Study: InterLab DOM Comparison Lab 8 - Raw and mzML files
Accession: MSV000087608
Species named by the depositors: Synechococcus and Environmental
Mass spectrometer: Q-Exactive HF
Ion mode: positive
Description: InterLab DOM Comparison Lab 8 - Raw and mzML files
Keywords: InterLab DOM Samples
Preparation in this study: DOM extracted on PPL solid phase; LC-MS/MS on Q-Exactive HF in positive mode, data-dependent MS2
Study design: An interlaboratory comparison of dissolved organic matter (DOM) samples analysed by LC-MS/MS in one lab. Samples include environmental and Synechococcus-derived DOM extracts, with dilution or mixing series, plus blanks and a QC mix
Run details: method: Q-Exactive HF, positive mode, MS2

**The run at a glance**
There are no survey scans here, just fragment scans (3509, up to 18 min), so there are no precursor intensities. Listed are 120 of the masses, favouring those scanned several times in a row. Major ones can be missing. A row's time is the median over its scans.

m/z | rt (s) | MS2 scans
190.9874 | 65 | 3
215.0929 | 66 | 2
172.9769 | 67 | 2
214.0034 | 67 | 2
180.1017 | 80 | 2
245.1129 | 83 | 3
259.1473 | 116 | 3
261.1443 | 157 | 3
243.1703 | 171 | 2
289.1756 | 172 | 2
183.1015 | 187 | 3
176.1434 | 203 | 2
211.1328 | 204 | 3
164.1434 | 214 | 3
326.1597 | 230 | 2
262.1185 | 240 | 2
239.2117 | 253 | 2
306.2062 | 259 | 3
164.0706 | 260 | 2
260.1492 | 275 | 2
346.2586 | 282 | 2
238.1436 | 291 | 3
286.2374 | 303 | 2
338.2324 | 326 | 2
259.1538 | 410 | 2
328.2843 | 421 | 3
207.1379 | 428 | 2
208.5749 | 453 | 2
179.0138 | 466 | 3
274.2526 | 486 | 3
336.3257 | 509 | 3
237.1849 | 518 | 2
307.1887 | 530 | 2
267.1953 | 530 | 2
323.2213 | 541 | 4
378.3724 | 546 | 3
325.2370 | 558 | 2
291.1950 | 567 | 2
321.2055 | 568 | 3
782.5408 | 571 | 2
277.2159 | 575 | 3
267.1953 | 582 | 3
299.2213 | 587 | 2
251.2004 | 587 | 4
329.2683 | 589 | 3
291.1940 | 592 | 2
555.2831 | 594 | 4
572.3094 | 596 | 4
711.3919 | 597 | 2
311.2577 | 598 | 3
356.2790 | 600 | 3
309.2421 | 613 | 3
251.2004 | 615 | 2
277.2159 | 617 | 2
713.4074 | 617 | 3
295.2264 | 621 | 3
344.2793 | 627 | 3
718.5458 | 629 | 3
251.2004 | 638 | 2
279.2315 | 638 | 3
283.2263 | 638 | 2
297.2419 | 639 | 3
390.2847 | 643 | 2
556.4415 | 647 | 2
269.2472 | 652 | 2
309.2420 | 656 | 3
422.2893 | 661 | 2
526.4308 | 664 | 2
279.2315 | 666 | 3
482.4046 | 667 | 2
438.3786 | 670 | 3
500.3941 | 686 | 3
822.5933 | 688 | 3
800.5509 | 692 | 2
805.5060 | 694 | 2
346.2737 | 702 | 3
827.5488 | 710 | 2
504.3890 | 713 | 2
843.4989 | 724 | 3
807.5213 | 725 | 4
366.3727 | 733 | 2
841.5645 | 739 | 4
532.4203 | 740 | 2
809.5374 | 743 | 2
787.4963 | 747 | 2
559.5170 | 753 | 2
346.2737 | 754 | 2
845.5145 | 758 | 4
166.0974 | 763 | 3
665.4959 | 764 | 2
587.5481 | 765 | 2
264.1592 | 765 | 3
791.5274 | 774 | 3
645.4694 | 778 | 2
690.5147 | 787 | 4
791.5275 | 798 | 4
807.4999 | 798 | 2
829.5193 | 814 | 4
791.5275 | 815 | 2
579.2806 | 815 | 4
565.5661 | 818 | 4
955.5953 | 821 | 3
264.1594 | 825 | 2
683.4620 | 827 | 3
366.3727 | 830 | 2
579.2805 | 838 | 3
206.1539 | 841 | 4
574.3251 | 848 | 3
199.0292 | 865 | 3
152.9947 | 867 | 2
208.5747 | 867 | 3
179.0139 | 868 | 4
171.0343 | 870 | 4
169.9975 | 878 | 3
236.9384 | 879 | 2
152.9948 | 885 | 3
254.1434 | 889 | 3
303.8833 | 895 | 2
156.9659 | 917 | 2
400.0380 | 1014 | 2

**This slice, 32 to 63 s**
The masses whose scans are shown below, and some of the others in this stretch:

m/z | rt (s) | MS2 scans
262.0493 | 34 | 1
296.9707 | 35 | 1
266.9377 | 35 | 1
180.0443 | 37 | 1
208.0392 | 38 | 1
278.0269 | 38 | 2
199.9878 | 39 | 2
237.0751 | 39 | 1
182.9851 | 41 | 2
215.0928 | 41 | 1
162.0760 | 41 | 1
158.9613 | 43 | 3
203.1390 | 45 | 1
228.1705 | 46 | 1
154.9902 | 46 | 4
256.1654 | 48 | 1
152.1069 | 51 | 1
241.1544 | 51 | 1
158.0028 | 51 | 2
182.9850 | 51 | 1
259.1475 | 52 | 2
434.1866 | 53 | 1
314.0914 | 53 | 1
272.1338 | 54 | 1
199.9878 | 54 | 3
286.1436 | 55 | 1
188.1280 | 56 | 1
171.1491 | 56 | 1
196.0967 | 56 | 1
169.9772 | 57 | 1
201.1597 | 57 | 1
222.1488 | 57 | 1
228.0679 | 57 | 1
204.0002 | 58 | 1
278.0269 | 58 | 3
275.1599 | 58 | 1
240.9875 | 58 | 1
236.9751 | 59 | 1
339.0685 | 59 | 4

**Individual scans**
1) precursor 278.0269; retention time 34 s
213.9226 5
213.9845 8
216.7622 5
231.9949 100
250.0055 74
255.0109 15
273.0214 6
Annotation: Reads as metal adduct ion.

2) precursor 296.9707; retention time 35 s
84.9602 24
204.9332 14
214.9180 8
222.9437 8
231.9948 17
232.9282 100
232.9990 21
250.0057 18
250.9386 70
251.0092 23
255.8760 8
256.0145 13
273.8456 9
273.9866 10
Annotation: Reads as inorganic or metal-containing ion.

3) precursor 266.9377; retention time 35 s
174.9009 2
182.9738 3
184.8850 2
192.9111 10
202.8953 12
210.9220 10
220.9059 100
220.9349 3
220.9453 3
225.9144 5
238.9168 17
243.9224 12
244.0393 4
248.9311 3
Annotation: Reads as inorganic or metal-containing ion.

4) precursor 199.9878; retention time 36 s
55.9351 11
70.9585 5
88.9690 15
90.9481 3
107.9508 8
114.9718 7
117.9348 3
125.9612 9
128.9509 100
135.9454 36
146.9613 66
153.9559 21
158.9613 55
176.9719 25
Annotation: Reads as inorganic or metal-containing ion.

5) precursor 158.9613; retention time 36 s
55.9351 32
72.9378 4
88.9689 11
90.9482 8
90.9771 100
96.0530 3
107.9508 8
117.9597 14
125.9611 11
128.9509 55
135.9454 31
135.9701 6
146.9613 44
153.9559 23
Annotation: Reads as salt cluster ion.

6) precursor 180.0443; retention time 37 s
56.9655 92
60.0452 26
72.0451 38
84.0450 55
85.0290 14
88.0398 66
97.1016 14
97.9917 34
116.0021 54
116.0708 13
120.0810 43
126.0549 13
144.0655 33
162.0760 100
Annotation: Likely calcium adduct ion: CaC6H10N3O+. A better scan would help confirm this.

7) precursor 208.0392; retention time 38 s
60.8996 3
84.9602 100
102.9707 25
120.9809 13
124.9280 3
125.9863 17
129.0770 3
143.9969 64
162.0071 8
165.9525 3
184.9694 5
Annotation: Likely calcium adduct ion: CaC7H10N3O2+.

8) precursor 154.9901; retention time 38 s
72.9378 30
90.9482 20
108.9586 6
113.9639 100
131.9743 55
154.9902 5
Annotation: Reads as inorganic or metal-containing ion.

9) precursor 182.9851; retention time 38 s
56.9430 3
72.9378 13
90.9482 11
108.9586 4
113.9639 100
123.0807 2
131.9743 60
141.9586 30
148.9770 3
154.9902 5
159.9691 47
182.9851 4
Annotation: Reads as inorganic or metal-containing ion.

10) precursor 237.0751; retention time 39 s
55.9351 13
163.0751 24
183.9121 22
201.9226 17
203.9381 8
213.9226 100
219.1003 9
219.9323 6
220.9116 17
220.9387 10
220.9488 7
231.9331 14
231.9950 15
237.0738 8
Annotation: Reads as inorganic or metal-containing ion.

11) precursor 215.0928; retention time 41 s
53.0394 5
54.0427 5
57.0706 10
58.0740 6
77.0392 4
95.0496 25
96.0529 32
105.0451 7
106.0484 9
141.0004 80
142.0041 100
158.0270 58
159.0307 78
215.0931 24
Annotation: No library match. No confident formula. Losses from the precursor: C4H8 to 159.0307. Small ions: 105.0451 C6H5N2+, 95.0496 C6H7O+.

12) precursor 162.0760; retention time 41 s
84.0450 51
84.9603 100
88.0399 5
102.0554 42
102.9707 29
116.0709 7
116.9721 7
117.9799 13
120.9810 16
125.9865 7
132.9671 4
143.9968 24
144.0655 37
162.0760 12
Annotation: Best ion formula, uncertain: C6H12NO4+. Much of the strong signal is not assigned to this ion.

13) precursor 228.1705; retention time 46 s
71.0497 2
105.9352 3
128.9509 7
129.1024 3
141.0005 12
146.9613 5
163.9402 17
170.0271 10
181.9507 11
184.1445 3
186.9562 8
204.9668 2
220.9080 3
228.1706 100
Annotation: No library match. No confident formula. Small ions: 129.1024 C6H13N2O+, 71.0497 C4H7O+.

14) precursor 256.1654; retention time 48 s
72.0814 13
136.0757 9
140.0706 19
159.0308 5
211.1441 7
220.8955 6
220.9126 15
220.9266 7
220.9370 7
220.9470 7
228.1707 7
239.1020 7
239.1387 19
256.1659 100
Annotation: Best ion formula, uncertain: C12H22N3O3+. The call may need more than this one scan.
Annotated peaks:
72.0814 = C4H10N+ (C8H12N2O3 lost)
136.0757 = C8H10NO+ (C4H12N2O2 lost)
140.0706 = C7H10NO2+ (C5H12N2O lost)
211.1441 = C11H19N2O2+ (CH3NO lost)
228.1707 = C11H22N3O2+ (CO lost)
239.1387 = C12H19N2O3+ (NH3 lost)
256.1659 = C12H22N3O3+ (precursor)

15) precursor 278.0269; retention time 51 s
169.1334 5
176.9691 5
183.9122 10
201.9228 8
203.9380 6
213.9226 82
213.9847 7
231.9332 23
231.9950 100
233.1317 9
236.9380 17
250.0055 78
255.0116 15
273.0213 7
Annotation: Reads as metal adduct ion.

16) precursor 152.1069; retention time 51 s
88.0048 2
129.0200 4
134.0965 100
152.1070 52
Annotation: Tentatively Cathine, CC(N)C(O)c1ccccc1 (C9H13NO, [M+H]+).
Ranked candidates for C9H13NO [M+H]+:
Cathine, CC(N)C(O)c1ccccc1 64%
something else 36%
Annotated peaks:
134.0965 = C9H12N+ (H2O lost)
152.1070 = C9H14NO+ (precursor)

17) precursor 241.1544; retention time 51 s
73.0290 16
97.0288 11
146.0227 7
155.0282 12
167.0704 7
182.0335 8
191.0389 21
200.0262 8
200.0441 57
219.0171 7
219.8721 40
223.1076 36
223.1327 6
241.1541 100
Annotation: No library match. No confident formula. Small ions: 97.0288 C5H5O2+, 73.0290 C3H5O2+.

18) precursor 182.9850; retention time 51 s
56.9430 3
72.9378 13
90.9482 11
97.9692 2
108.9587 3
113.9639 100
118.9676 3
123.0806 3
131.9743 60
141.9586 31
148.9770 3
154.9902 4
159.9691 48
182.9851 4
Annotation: Reads as inorganic or metal-containing ion.

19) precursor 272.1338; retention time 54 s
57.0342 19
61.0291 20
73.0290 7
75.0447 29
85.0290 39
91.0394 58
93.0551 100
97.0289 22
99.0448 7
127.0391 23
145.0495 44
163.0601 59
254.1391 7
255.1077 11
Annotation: [M+NH4]+ of C9H18O8; a weak lead is 2-(alpha-galactosyl)glycerol, OCC(CO)OC1OC(CO)C(O)C(O)C1O or something close to it. Class: Glycerolipids.
Annotated peaks:
57.0342 = C3H5O+
61.0291 = C2H5O2+
73.0290 = C3H5O2+
75.0447 = C3H7O2+ (C6H15NO6 lost)
85.0290 = C4H5O2+
91.0394 = C3H7O3+ (C6H15NO5 lost)
93.0551 = C3H9O3+ (C6H13NO5 lost)
97.0289 = C5H5O2+
99.0448 = C5H7O2+
127.0391 = C6H7O3+
145.0495 = C6H9O4+
163.0601 = C6H11O5+
255.1077 = C9H19O8+ (NH3 lost)

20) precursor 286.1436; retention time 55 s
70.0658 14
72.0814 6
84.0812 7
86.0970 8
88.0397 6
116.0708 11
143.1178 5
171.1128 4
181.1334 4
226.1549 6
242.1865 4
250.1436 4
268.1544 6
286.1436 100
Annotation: Likely formula C17H19NO3 ([M+H]+, ion C17H20NO3+).
Ranked candidates for C17H19NO3 [M+H]+:
hydromorphone, CN1CCC23c4c5ccc(O)c4OC2C(=O)CCC3C1C5 21%
something else 79%
Annotated peaks:
70.0658 = C4H8N+
72.0814 = C4H10N+
84.0812 = C5H10N+
86.0970 = C5H12N+
88.0397 = C3H6NO2+ (C14H14O lost)
116.0708 = C5H10NO2+ (C12H10O lost)
286.1436 = C17H20NO3+ (precursor)

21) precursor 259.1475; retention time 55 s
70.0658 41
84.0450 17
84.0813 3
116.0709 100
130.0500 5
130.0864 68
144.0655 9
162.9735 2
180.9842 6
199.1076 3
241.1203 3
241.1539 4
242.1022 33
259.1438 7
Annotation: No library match. No confident formula. Small ions: 130.0864 C6H12NO2+, 116.0709 C5H10NO2+, 84.0450 C4H6NO+.

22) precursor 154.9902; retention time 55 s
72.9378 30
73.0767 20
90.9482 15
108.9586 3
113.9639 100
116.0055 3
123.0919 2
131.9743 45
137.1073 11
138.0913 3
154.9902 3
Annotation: Reads as inorganic or metal-containing ion.

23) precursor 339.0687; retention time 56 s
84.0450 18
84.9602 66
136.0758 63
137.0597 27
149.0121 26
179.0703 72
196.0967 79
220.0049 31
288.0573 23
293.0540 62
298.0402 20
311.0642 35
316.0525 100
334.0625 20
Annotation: Likely calcium adduct ion: CaC13H19N2O4S+.

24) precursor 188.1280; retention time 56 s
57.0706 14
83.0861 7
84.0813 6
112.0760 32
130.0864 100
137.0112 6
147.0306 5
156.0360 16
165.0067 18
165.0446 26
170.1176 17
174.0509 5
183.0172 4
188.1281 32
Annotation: Likely formula C9H17NO3 ([M+H]+, ion C9H18NO3+).
Annotated peaks:
57.0706 = C4H9+ (C5H9NO3 lost)
83.0861 = C6H11+ (C3H7NO3 lost)
84.0813 = C5H10N+ (C4H8O3 lost)
112.0760 = C6H10NO+ (C3H8O2 lost)
130.0864 = C6H12NO2+ (C3H6O lost)
170.1176 = C9H16NO2+ (H2O lost)
188.1281 = C9H18NO3+ (precursor)

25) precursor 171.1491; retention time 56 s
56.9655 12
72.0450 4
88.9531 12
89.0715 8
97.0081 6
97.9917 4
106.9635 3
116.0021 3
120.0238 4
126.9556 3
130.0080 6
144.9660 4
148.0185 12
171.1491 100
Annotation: Best ion formula, uncertain: C9H19N2O+.

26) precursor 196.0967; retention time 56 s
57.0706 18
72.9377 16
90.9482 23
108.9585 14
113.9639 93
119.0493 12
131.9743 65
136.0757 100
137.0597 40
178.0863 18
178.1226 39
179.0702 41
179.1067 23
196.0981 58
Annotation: Likely formula C10H13NO3 ([M+H]+, ion C10H14NO3+).

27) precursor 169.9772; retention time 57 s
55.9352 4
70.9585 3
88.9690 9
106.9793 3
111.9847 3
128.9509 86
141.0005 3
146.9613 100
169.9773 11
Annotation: Reads as inorganic or metal-containing ion.

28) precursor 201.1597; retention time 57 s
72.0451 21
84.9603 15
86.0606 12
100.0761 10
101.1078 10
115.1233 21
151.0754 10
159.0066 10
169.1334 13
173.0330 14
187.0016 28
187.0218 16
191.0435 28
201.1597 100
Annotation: Best ion formula, uncertain: C10H21N2O2+. The call may need more than this one scan.

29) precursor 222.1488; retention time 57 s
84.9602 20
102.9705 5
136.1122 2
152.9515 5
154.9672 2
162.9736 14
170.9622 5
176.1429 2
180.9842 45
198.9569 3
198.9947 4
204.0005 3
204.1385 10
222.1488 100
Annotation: Best ion formula, uncertain: C13H20NO2+. The call may need more than this one scan.

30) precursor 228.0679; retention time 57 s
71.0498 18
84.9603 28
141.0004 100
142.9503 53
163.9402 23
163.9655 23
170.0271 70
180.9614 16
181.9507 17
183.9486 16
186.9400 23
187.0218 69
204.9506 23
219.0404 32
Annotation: Best ion formula, uncertain: C10H14NO3S+. The call may need more than this one scan. Much of the strong signal is not assigned to this ion.

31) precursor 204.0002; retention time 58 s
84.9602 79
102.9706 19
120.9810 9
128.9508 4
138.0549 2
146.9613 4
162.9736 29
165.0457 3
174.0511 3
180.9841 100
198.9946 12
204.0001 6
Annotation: Reads as inorganic or metal-containing ion.

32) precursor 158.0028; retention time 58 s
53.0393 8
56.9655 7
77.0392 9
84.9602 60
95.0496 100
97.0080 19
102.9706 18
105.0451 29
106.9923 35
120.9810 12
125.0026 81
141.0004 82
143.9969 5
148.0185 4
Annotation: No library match. No confident formula. Small ions: 77.0392 C6H5+.

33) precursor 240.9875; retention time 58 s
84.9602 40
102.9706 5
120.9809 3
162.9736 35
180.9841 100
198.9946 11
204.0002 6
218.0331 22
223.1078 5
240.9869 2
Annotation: Reads as inorganic or metal-containing ion.

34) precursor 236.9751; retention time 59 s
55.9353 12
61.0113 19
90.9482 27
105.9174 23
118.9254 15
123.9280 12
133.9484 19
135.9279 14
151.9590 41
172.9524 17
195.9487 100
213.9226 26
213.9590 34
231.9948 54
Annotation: Reads as inorganic or metal-containing ion.

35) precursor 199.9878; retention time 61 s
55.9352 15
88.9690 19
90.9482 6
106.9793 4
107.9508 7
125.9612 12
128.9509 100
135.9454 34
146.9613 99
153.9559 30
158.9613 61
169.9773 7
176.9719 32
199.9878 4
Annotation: Reads as inorganic or metal-containing ion.

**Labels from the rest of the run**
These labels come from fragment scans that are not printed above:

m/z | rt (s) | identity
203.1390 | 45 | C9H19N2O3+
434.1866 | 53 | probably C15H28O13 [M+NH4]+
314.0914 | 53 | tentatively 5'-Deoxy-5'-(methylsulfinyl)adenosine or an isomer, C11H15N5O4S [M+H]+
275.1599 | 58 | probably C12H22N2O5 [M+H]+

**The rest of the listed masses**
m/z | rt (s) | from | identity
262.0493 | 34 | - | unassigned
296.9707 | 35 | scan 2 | probably an inorganic or metal-containing ion
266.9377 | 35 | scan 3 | probably an inorganic or metal-containing ion
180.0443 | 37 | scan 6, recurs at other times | probably a calcium adduct ion (perhaps background, or a peak's tail)
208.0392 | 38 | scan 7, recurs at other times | probably a calcium adduct ion (perhaps background, or a peak's tail)
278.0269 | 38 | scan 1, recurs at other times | probably a metal adduct ion (perhaps background, or a peak's tail)
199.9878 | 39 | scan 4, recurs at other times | probably an inorganic or metal-containing ion (perhaps background, or a peak's tail)
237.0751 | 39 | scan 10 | probably an inorganic or metal-containing ion
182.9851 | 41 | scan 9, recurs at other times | probably an inorganic or metal-containing ion (perhaps background, or a peak's tail)
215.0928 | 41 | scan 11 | unassigned
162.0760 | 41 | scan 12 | tentatively C6H12NO4+ (the spectrum may be mixed)
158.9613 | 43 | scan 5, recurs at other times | probably a salt cluster ion (perhaps background, or a peak's tail)
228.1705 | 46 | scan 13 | unassigned
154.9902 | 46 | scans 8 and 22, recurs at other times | probably an inorganic or metal-containing ion (perhaps background, or a peak's tail)
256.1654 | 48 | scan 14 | tentatively C12H22N3O3+
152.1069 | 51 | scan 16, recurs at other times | tentatively Cathine, C9H13NO [M+H]+ (perhaps background, or a peak's tail)
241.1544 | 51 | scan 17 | unassigned
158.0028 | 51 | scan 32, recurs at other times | unassigned (perhaps background, or a peak's tail)
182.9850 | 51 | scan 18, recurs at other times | probably an inorganic or metal-containing ion (perhaps background, or a peak's tail)
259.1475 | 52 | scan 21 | unassigned
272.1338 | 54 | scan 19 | tentatively 2-(alpha-galactosyl)glycerol or an isomer, C9H18O8 [M+NH4]+
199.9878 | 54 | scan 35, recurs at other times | probably an inorganic or metal-containing ion (perhaps background, or a peak's tail)
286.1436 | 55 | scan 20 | probably C17H19NO3 [M+H]+
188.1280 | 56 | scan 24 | probably C9H17NO3 [M+H]+
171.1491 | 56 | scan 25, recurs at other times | tentatively C9H19N2O+ (perhaps background, or a peak's tail)
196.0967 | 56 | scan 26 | probably C10H13NO3 [M+H]+
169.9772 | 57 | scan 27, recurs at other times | probably an inorganic or metal-containing ion (perhaps background, or a peak's tail)
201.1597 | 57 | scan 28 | tentatively C10H21N2O2+
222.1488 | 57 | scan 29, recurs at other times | tentatively C13H20NO2+ (perhaps background, or a peak's tail)
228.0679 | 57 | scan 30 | tentatively C10H14NO3S+ (the spectrum may be mixed)
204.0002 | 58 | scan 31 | probably an inorganic or metal-containing ion
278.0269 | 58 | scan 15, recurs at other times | probably a metal adduct ion (perhaps background, or a peak's tail)
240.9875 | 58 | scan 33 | probably an inorganic or metal-containing ion
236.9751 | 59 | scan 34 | probably an inorganic or metal-containing ion
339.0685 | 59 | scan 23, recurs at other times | probably a calcium adduct ion (perhaps background, or a peak's tail)